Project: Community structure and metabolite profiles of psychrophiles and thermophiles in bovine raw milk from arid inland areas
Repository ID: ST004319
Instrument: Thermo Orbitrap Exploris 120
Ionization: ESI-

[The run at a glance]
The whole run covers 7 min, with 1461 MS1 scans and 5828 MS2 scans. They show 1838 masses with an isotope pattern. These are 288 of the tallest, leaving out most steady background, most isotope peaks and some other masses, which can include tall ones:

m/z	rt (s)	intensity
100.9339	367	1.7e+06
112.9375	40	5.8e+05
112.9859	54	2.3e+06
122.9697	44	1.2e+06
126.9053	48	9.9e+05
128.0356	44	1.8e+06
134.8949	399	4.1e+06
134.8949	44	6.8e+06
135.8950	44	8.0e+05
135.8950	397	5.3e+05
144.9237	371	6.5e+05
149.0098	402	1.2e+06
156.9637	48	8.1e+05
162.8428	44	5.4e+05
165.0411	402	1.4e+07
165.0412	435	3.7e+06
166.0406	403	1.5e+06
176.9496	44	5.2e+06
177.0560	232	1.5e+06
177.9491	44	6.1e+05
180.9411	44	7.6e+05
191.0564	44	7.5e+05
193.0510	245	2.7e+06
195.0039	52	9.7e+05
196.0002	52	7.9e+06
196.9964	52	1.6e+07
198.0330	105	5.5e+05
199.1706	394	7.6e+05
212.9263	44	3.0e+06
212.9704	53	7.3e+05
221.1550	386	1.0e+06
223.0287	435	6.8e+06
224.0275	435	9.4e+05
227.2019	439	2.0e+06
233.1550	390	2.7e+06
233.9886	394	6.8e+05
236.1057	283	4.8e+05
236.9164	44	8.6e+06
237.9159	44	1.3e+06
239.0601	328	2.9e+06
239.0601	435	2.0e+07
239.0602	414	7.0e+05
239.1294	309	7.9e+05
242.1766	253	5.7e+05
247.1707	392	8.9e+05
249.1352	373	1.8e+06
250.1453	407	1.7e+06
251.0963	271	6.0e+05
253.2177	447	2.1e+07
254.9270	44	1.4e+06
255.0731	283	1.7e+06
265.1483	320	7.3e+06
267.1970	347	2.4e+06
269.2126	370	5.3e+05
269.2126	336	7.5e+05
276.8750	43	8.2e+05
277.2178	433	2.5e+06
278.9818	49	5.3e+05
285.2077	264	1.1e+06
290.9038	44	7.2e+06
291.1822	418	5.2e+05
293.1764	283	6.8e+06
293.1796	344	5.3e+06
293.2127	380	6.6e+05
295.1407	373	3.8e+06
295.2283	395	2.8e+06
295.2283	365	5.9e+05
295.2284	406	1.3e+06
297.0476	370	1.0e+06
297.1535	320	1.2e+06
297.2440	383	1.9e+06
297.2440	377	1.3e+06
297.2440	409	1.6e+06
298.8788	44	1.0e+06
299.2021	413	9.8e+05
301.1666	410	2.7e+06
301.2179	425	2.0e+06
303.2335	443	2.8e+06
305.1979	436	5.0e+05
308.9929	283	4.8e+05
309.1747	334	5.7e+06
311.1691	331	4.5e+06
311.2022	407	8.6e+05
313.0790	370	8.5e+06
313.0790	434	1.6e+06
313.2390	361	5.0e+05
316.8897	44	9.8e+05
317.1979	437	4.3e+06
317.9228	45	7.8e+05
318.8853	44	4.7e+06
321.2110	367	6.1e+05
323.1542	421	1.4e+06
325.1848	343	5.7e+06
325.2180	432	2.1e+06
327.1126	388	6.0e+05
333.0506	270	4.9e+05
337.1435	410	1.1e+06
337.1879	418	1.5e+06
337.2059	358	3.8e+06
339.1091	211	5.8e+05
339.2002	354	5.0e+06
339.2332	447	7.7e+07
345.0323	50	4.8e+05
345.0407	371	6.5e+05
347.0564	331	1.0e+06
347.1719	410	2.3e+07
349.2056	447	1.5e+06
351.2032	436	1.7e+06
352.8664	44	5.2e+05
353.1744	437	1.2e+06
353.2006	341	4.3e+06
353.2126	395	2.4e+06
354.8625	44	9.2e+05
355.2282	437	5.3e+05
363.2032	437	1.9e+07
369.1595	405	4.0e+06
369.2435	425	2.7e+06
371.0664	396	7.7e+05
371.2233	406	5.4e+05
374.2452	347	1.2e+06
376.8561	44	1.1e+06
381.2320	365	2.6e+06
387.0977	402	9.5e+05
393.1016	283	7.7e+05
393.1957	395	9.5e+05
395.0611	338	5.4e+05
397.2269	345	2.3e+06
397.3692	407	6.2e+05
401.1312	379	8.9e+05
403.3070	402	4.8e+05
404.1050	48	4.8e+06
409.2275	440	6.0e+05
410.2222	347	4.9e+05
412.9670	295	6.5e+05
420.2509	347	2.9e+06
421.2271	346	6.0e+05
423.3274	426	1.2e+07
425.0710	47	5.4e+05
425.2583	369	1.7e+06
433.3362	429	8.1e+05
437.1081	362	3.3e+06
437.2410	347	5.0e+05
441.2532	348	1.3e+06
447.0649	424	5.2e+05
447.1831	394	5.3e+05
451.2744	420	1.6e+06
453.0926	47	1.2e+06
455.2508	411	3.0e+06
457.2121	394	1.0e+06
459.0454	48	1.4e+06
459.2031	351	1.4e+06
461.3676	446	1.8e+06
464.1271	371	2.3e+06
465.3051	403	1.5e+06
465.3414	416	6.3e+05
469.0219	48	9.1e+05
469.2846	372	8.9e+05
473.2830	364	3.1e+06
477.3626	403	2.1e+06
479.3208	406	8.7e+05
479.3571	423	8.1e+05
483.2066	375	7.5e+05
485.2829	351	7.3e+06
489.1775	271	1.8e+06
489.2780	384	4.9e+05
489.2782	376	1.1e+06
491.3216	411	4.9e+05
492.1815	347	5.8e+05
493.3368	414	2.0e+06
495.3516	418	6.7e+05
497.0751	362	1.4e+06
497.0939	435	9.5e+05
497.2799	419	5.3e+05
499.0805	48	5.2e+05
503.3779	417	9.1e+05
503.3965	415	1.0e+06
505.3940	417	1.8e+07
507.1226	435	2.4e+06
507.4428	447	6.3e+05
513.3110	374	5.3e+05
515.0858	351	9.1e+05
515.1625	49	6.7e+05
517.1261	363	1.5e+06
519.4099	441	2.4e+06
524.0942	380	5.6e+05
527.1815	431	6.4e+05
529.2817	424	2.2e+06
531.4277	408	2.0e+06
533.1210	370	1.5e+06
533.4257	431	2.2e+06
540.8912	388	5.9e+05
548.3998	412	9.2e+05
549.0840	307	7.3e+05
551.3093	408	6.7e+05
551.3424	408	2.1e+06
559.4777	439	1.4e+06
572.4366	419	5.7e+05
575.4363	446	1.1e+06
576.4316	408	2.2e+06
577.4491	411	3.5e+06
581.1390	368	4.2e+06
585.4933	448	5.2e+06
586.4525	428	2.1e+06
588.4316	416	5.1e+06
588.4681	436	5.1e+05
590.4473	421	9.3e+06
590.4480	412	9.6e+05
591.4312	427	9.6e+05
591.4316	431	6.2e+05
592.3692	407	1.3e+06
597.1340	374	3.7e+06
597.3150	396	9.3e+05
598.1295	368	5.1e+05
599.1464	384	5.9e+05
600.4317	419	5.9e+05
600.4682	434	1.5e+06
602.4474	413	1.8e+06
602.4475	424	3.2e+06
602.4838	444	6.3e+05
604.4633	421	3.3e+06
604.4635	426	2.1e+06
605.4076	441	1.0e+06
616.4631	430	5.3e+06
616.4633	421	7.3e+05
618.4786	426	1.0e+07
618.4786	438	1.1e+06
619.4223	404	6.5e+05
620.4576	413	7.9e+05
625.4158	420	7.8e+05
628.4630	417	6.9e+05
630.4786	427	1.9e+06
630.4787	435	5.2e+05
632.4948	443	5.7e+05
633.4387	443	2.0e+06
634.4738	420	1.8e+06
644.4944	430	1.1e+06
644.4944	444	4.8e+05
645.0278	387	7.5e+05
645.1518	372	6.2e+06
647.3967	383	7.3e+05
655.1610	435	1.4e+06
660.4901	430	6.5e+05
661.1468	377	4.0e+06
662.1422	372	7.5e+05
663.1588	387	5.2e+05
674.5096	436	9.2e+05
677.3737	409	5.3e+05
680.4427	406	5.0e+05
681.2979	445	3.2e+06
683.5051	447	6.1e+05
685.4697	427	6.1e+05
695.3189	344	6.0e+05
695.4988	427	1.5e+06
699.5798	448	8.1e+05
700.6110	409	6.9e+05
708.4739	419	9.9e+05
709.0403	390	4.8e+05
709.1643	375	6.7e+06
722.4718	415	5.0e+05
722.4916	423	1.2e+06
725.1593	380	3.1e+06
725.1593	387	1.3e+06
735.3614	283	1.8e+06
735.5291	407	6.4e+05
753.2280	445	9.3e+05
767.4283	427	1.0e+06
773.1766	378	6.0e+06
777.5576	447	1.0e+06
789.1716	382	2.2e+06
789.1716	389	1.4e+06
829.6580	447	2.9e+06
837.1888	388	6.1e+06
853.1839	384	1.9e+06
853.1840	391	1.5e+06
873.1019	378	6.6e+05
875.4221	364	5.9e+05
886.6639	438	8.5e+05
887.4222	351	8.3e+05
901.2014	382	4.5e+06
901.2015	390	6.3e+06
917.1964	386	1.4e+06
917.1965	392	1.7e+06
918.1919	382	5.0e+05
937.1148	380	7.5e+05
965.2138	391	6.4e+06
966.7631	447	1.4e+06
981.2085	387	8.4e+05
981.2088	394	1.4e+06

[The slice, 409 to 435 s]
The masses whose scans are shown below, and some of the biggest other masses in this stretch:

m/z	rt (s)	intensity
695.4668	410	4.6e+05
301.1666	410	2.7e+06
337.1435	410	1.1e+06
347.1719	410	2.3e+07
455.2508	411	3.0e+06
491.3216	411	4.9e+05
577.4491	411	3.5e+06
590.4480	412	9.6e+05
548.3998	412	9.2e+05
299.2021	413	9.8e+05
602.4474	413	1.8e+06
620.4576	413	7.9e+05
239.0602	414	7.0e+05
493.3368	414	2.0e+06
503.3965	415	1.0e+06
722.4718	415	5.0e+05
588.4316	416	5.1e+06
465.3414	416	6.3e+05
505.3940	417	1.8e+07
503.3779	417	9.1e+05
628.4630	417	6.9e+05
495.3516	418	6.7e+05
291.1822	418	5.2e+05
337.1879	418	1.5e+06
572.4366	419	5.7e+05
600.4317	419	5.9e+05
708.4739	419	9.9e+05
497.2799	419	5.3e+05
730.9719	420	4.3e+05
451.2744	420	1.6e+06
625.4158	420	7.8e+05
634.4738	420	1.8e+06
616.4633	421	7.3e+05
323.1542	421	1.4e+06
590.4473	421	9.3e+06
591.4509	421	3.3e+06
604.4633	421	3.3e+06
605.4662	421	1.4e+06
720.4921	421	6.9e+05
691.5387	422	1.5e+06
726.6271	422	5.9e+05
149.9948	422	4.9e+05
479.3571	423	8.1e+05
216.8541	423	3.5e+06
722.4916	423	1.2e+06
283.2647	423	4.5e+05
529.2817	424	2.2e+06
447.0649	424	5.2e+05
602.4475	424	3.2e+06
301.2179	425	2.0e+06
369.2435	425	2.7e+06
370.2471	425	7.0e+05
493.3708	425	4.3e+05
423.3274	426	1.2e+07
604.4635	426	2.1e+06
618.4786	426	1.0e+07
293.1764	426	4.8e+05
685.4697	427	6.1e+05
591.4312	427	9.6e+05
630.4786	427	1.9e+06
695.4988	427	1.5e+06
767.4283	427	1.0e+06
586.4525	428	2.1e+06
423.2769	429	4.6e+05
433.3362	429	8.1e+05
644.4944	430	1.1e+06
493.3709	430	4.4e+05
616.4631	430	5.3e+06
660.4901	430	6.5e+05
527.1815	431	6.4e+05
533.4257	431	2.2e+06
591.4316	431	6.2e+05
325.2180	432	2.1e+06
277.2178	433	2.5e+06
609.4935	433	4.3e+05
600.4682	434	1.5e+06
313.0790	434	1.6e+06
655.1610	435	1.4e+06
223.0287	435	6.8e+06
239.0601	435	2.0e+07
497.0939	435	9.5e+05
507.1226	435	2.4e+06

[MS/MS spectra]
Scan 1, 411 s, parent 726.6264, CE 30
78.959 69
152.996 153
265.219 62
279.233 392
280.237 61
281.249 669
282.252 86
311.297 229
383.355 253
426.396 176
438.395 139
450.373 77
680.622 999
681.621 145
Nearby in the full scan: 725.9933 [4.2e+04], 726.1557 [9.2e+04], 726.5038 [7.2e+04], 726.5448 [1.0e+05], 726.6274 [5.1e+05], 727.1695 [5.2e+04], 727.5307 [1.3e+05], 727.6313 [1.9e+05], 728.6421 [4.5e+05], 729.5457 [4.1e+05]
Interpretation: Ion formula C43H84NO7-; adduct and structure open. Estimated probability 1.00. Likely class: Sphingolipids.
Annotated peaks: 265.219 C17H29O2- | 279.233 C18H31O2- | 281.249 C18H33O2- | 311.297 C20H39O2- | 383.355 C24H47O3- | 426.396 C26H52NO3- | 438.395 C27H52NO3- | 680.622 C42H82NO5- loss of CH2O2

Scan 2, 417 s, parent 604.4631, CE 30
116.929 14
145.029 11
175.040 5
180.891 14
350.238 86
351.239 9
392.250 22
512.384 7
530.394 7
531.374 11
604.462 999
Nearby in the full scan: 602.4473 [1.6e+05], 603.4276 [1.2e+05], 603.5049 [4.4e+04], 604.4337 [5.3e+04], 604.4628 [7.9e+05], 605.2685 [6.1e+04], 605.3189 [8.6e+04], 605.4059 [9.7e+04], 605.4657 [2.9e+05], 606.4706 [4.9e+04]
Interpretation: Ion C33H66NO6S-, likely [M-H]- of C33H67NO6S; structure open. Estimated probability 0.79. Likely class: Fatty Acyls.
Annotated peaks: 145.029 C9H5O2- | 175.040 C10H7O3- | 350.238 C17H36NO4S- | 392.250 C19H38NO5S- | 531.374 C29H55O6S- loss of C4H11N | 604.462 C33H66NO6S- (precursor)

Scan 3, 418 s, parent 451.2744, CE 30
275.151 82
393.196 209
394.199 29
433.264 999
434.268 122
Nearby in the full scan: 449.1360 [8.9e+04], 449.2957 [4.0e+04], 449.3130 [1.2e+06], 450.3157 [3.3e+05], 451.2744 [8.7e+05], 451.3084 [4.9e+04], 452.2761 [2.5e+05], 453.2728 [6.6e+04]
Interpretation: Precursor loses H2O to 433.264. Formula candidates: C22H43O7S- 0.18.

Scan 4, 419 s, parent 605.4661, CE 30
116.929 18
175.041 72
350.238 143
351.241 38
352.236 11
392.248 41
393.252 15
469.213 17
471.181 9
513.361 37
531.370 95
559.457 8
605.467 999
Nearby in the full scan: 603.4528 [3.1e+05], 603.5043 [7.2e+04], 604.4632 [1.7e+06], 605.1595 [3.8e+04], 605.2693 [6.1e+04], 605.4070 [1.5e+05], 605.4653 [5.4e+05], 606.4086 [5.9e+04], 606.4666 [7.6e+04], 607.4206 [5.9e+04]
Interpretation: Ion C33H66NO6S-, likely [M-H]- of C33H67NO6S; structure open. Estimated probability 0.75. Likely class: Fatty Acyls. What was isolated is the M+1 isotope of that ion.

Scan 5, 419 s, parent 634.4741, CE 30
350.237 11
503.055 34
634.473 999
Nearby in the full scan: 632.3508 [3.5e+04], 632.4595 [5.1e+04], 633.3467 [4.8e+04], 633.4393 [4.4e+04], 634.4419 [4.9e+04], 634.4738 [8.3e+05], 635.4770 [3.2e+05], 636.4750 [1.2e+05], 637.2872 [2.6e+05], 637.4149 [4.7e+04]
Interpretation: Tentative composition C34H68NO7S-. Another ion of the same compound would help confirm this.

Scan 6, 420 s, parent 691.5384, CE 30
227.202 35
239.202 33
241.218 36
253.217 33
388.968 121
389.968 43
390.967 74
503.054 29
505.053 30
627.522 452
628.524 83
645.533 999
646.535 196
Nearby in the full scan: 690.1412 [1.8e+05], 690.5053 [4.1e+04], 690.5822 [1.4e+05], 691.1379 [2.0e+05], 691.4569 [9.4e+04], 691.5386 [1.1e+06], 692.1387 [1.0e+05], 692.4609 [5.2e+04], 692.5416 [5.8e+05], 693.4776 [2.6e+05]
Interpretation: Reads as inorganic or metal-containing ion. Estimated probability 0.80.

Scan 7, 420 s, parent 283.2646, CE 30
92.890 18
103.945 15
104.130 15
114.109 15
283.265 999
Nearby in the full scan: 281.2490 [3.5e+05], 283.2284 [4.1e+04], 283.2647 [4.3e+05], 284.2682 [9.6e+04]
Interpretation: Tentative composition C18H35O2-. Possibly formed in the source.

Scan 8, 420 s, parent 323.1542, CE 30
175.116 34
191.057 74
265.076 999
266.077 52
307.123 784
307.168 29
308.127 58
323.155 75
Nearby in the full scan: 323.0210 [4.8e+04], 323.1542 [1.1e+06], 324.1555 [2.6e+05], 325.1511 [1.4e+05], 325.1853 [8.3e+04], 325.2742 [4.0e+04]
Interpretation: Formula candidates: C14H27O6S- 0.88. If right, neutral C14H28O6S, [M-H]-. Under C14H27O6S-: fragments: 307.123 C13H23O6S-, 265.076 C10H17O6S-, 191.057 C7H11O6-.

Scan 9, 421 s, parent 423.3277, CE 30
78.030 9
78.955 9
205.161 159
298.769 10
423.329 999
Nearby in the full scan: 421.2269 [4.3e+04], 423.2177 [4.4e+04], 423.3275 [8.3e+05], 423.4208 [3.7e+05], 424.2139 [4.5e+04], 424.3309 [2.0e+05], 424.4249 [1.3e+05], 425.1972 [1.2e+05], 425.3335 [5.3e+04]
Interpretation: Ion C29H43O2-, likely [M-H]- of C29H44O2; structure open. Estimated probability 0.83. Likely class: Benzene and substituted derivatives.
Annotated peaks: 205.161 C14H21O- | 423.329 C29H43O2- (precursor)

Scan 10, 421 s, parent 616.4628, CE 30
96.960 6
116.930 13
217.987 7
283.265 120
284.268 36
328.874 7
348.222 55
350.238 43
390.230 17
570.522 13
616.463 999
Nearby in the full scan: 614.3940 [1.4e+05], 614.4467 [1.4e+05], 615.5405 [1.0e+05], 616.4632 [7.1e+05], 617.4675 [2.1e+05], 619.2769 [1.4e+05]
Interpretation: Ion C34H66NO6S-, likely [M-H]- of C34H67NO6S; structure open. Estimated probability 0.82. Likely class: Fatty Acyls.
Candidates for C34H67NO6S [M-H]-, with the chance of each: 0.49 Flavocristamide A, CC(C)CCCCCCCCCC=CC(O)C(CS(=O)(=O)O)NC(=O)CC(O)CCCCCCCCCCCC(C)C | 0.08 CCCCCCCCCCCCC=CC(O)C(CS(=O)(=O)O)NC(=O)C(O)CCCCCCCCCCCCCCC | 0.43 something else
Annotated peaks: 96.960 HO4S- | 283.265 C18H35O2- | 348.222 C17H34NO4S- | 350.238 C17H36NO4S- | 616.463 C34H66NO6S- (precursor)

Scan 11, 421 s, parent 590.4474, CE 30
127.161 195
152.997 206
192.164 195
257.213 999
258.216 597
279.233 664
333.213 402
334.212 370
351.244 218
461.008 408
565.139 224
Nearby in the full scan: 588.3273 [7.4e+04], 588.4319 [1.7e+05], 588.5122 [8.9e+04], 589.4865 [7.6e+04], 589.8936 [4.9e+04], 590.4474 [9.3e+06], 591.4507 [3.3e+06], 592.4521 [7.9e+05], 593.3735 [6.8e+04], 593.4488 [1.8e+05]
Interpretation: Ion formula C32H64NO6S-; adduct and structure open. This scan alone may not settle the call.

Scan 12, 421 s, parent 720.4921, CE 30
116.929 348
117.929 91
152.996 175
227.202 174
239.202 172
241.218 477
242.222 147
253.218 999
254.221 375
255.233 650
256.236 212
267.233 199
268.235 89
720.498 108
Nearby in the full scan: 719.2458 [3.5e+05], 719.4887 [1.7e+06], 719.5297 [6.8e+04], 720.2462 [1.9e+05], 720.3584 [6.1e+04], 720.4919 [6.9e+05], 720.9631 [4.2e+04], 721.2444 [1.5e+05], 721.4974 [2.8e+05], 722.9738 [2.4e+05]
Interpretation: Ion formula C38H72O10P-; adduct and structure open. Estimated probability 0.98. Likely class: Glycerophospholipids. What was isolated is the M+1 isotope of that ion.

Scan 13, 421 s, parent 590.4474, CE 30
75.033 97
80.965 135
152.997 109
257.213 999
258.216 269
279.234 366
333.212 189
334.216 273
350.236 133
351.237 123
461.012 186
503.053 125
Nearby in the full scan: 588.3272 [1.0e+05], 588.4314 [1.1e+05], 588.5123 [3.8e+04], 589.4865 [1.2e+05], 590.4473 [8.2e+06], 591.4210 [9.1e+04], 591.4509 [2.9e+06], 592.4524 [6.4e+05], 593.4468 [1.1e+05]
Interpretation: Tentative composition C32H64NO6S-. Estimated probability 0.51.
Annotated peaks: 80.965 HO3S- | 257.213 C15H29O3- | 279.234 C18H31O2- | 333.212 C17H33O4S-

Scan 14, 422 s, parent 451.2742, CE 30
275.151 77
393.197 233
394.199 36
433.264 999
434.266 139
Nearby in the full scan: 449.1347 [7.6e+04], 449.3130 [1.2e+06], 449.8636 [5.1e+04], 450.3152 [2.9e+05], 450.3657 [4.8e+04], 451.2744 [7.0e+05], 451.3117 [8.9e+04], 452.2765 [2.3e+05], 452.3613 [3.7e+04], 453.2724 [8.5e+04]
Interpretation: Precursor loses H2O to 433.264. Formula candidates: C22H43O7S- 0.25.

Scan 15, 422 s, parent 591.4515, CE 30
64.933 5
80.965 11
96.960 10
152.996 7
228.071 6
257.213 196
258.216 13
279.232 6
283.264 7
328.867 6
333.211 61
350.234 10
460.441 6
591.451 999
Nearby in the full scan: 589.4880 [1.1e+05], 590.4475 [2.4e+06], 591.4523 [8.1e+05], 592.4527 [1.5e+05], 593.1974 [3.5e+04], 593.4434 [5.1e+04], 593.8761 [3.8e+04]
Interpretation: Tentative composition C32H64NO6S-. What was isolated is the M+1 isotope of that ion. Estimated probability 0.89.

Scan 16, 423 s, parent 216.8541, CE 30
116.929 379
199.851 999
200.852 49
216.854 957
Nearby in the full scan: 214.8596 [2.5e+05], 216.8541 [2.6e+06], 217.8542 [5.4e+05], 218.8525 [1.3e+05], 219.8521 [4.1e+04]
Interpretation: Reads as inorganic or metal-containing ion. Estimated probability 0.80.

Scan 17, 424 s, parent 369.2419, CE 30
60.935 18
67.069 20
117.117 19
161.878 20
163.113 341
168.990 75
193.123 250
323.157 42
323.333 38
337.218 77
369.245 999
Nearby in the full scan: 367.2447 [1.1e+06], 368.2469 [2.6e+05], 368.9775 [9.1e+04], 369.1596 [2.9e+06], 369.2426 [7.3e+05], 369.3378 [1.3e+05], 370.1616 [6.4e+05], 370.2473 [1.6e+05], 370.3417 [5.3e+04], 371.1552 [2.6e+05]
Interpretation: Formula candidates: C19H33N2O5- 0.12. The spectrum may be mixed.

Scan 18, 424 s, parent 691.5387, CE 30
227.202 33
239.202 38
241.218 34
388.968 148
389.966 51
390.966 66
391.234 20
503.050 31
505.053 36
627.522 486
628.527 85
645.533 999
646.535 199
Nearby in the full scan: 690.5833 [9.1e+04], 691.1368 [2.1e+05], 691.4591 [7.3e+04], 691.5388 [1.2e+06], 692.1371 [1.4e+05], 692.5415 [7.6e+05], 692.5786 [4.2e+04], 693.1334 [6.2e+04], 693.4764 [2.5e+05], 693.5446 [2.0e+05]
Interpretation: Reads as inorganic or metal-containing ion. Estimated probability 0.80.

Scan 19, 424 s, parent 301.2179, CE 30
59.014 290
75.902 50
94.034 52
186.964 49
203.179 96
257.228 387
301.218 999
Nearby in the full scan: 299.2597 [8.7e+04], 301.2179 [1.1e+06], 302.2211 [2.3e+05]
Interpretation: Likely the lipid FA 20:5 (C20H30O2, [M-H]-). Estimated probability 0.90.
Annotated peaks: 59.014 C2H3O2- | 257.228 C19H29- loss of CO2 | 301.218 C20H29O2- (precursor)

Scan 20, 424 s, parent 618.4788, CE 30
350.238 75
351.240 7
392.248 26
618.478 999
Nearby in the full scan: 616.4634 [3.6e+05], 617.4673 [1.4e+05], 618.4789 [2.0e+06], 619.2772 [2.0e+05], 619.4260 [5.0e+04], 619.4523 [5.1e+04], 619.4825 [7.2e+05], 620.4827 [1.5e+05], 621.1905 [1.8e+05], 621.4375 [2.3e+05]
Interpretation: Ion C34H68NO6S-, likely [M-H]- of C34H69NO6S; structure open. Estimated probability 0.78. Likely class: Fatty Acyls.
Candidates for C34H69NO6S [M-H]-, with the chance of each: 0.49 Sulfobacin A, CC(C)CCCCCCCCCCCC(O)CC(=O)NC(CS(=O)(=O)O)C(O)CCCCCCCCCCCC(C)C | 0.51 something else
Annotated peaks: 350.238 C17H36NO4S- | 392.248 C19H38NO5S- | 618.478 C34H68NO6S- (precursor)

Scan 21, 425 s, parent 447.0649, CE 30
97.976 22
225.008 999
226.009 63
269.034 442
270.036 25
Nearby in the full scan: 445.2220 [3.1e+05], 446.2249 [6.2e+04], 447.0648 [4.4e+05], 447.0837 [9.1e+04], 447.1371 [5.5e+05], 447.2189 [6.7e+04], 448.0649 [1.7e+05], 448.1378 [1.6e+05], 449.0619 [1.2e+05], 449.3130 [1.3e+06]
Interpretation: Formula candidates: C17H20ClN2O8S- 0.10. The spectrum may be mixed.

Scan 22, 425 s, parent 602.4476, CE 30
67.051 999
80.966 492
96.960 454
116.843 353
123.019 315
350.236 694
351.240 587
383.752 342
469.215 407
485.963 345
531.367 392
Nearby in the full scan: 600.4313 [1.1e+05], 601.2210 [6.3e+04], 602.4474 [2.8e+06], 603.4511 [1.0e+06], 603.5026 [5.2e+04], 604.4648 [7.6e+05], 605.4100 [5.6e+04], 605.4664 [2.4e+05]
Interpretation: Tentative composition C33H64NO6S-. Much of the strong signal is not assigned to this ion.

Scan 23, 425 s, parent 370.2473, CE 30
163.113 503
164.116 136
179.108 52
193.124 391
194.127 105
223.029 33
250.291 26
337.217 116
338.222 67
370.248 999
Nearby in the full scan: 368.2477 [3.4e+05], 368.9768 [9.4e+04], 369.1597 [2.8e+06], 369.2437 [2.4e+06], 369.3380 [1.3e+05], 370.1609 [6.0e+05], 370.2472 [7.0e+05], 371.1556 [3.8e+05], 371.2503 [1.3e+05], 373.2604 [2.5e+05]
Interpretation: Ion C24H33O3-, likely [M-H]- of C24H34O3; structure open. Estimated probability 0.92. Likely class: Benzene and substituted derivatives. What was isolated is the M+1 isotope of that ion.

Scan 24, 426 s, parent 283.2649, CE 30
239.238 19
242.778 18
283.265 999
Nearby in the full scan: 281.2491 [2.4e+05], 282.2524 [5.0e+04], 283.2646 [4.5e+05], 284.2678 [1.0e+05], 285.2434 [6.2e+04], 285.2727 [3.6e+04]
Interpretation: Tentative composition C18H35O2-. This scan alone may not settle the call. Estimated probability 0.82.
Candidates for C18H36O2 [M-H]-, with the chance of each: 0.31 stearic acid, CCCCCCCCCCCCCCCCCC(=O)O | 0.69 something else
Annotated peaks: 239.238 C16H31O- loss of C2H4O | 283.265 C18H35O2- (precursor)

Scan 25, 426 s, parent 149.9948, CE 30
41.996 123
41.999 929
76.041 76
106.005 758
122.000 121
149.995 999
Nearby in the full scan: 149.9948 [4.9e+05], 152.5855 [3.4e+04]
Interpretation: Tentative composition C5N3O3-.

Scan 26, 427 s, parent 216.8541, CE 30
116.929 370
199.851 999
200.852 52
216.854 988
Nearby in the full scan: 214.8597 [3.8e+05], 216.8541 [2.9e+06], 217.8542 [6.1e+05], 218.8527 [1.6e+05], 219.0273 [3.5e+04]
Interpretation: Reads as inorganic or metal-containing ion. Estimated probability 0.80.

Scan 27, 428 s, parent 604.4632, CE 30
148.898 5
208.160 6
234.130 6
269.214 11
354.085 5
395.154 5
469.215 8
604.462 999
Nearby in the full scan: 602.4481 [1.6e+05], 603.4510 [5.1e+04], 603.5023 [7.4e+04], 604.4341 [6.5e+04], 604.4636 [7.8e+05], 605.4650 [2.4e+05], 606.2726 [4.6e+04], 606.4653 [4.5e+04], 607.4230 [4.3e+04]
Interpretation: Tentative composition C33H66NO6S-. This scan alone may not settle the call.

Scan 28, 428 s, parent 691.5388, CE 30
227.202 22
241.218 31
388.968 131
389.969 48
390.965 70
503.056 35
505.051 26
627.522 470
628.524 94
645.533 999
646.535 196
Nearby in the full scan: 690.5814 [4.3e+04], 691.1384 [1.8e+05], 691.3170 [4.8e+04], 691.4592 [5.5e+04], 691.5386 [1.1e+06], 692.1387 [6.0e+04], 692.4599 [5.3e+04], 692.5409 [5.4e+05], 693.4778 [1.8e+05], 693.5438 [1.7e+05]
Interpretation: Reads as inorganic or metal-containing ion. Estimated probability 0.80.

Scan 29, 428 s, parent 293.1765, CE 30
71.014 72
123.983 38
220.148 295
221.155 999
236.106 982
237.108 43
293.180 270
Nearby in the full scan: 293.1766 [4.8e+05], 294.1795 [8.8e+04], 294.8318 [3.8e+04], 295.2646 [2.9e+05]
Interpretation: Ion formula C17H25O4-; adduct and structure open. Estimated probability 1.00.
Annotated peaks: 71.014 C3H3O2- | 220.148 C14H20O2-• | 221.155 C14H21O2- loss of C3H4O2 | 236.106 C13H16O4-•

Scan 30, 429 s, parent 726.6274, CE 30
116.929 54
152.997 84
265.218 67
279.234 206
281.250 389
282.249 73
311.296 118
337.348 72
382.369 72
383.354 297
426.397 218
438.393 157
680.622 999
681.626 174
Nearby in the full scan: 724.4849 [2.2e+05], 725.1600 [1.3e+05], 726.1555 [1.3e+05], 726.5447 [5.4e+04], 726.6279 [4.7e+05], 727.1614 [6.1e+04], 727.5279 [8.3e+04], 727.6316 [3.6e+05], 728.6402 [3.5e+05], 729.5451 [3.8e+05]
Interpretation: Ion formula C43H84NO7-; adduct and structure open. Estimated probability 1.00.
Annotated peaks: 265.218 C17H29O2- | 279.234 C18H31O2- | 281.250 C18H33O2- | 311.296 C20H39O2- | 337.348 C23H45O- | 382.369 C24H48NO2- | 383.354 C24H47O3- | 426.397 C26H52NO3- | 680.622 C42H82NO5- loss of CH2O2

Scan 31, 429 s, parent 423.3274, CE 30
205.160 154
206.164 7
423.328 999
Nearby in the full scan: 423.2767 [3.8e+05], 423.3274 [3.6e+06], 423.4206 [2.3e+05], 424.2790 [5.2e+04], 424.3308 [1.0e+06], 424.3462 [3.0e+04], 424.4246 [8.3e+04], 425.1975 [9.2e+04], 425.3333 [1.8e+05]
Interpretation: Ion C29H43O2-, likely [M-H]- of C29H44O2; structure open. Estimated probability 0.99. Likely class: Benzene and substituted derivatives.
Candidates for C29H44O2 [M-H]-, with the chance of each: 0.21 CC(C)(C)c1cc(Cc2cc(C(C)(C)C)cc(C(C)(C)C)c2O)c(O)c(C(C)(C)C)c1 | 0.08 Antioxidant 702, CC(C)(C)c1cc(Cc2cc(C(C)(C)C)c(O)c(C(C)(C)C)c2)cc(C(C)(C)C)c1O | 0.08 CC(C)(C)CC(C)(C)c1ccc(O)c(Cc2cc(C(C)(C)CC(C)(C)C)ccc2O)c1 | 0.04 CC(C)(C)c1cc(O)c(Cc2c(O)cc(C(C)(C)C)cc2C(C)(C)C)c(C(C)(C)C)c1 | 0.59 something else
Annotated peaks: 205.160 C14H21O- | 423.328 C29H43O2- (precursor)

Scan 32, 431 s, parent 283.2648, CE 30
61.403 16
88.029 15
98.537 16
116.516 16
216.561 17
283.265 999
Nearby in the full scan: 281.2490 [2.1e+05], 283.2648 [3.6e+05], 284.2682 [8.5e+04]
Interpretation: Ion formula C18H35O2-; adduct and structure open. This scan alone may not settle the call.

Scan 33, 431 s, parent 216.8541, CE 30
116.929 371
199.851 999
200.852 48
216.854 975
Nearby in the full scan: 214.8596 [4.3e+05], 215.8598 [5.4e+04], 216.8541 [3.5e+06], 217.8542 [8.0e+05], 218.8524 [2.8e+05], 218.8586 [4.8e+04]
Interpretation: Reads as inorganic or metal-containing ion. Estimated probability 0.80.

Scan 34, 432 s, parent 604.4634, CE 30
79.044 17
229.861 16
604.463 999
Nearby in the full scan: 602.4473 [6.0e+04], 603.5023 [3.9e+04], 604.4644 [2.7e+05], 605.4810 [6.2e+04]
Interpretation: Tentative composition C33H66NO6S-. Another ion of the same compound would help confirm this.

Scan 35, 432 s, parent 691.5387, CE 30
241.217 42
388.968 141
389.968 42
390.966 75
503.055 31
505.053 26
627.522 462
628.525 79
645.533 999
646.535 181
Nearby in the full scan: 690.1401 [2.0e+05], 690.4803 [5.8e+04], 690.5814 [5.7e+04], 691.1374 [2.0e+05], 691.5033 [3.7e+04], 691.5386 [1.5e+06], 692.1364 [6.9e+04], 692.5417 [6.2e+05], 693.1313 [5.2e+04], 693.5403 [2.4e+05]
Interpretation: Reads as inorganic or metal-containing ion. Estimated probability 0.80.

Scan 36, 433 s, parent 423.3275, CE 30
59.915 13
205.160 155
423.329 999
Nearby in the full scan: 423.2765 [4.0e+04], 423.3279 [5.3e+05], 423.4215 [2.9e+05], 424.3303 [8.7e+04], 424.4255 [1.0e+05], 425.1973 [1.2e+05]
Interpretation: Ion C29H43O2-, likely [M-H]- of C29H44O2; structure open. This scan alone may not settle the call. Estimated probability 0.78.
Annotated peaks: 205.160 C14H21O- | 423.329 C29H43O2- (precursor)

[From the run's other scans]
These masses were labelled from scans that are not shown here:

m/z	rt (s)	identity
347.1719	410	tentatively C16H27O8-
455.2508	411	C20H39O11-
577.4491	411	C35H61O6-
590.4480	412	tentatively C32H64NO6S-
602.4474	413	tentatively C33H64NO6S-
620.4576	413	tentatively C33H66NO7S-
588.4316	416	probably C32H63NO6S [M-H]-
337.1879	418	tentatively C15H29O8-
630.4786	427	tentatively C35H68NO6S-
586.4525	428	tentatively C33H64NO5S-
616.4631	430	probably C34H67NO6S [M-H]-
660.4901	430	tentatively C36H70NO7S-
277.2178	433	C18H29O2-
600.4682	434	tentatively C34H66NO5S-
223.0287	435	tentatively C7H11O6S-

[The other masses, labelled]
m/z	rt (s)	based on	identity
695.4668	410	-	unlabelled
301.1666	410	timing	probably [M-H]- of the molecule that gives 347.1719 (tentatively C15H26O6)
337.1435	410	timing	probably [M+Cl]- of the molecule that gives 347.1719 (tentatively C15H26O6)
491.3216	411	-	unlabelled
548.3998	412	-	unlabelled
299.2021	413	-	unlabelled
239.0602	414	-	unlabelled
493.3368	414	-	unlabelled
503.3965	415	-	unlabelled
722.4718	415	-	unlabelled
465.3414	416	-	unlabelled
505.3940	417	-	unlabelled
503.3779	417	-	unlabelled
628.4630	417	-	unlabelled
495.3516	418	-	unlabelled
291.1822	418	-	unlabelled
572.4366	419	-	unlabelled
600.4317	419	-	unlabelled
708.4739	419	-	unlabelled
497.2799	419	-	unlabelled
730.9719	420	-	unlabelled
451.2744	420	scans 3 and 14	unlabelled
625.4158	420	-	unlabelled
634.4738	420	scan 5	tentatively C34H68NO7S-
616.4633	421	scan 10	probably C34H67NO6S [M-H]-
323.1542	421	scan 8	unlabelled
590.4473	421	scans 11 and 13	probably C32H64NO6S-
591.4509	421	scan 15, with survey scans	probably an isotope peak of 590.4473
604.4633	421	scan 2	probably C33H67NO6S [M-H]-
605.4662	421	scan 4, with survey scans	probably an isotope peak of 604.4633
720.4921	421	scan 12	perhaps an isotope peak of C38H72O10P-
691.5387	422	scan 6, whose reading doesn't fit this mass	unlabelled
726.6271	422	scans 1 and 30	C43H84NO7-
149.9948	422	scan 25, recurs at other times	tentatively C5N3O3- (perhaps background, or a peak's tail)
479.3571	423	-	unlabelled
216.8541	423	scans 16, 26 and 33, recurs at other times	probably an inorganic or metal-containing ion (perhaps background, or a peak's tail)
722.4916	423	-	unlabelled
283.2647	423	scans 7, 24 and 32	tentatively C18H35O2-
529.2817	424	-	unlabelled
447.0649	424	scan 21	unlabelled
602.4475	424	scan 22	tentatively C33H64NO6S- (the spectrum may be mixed)
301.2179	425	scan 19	likely FA 20:5, C20H30O2 [M-H]-
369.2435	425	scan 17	unlabelled
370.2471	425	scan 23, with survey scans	probably an isotope peak of 369.2435
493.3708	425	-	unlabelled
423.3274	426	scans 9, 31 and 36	probably C29H44O2 [M-H]-
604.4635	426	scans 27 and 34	tentatively C33H66NO6S-
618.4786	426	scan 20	probably C34H69NO6S [M-H]-
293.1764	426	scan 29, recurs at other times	C17H25O4- (perhaps background, or a peak's tail)
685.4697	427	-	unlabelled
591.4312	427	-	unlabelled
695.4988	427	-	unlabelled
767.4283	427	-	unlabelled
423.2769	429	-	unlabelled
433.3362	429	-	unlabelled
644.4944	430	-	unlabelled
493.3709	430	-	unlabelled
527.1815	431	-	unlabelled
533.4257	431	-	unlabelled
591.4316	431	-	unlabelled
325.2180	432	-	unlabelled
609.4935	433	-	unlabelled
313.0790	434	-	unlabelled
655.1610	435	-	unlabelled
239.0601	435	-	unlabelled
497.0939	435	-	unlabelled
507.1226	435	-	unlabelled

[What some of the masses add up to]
- At 410 s, 3 masses probably come from one molecule, C15H26O6: 347.1719 [M+HCOO]-, 301.1666 [M-H]- and 337.1435 [M+Cl]-.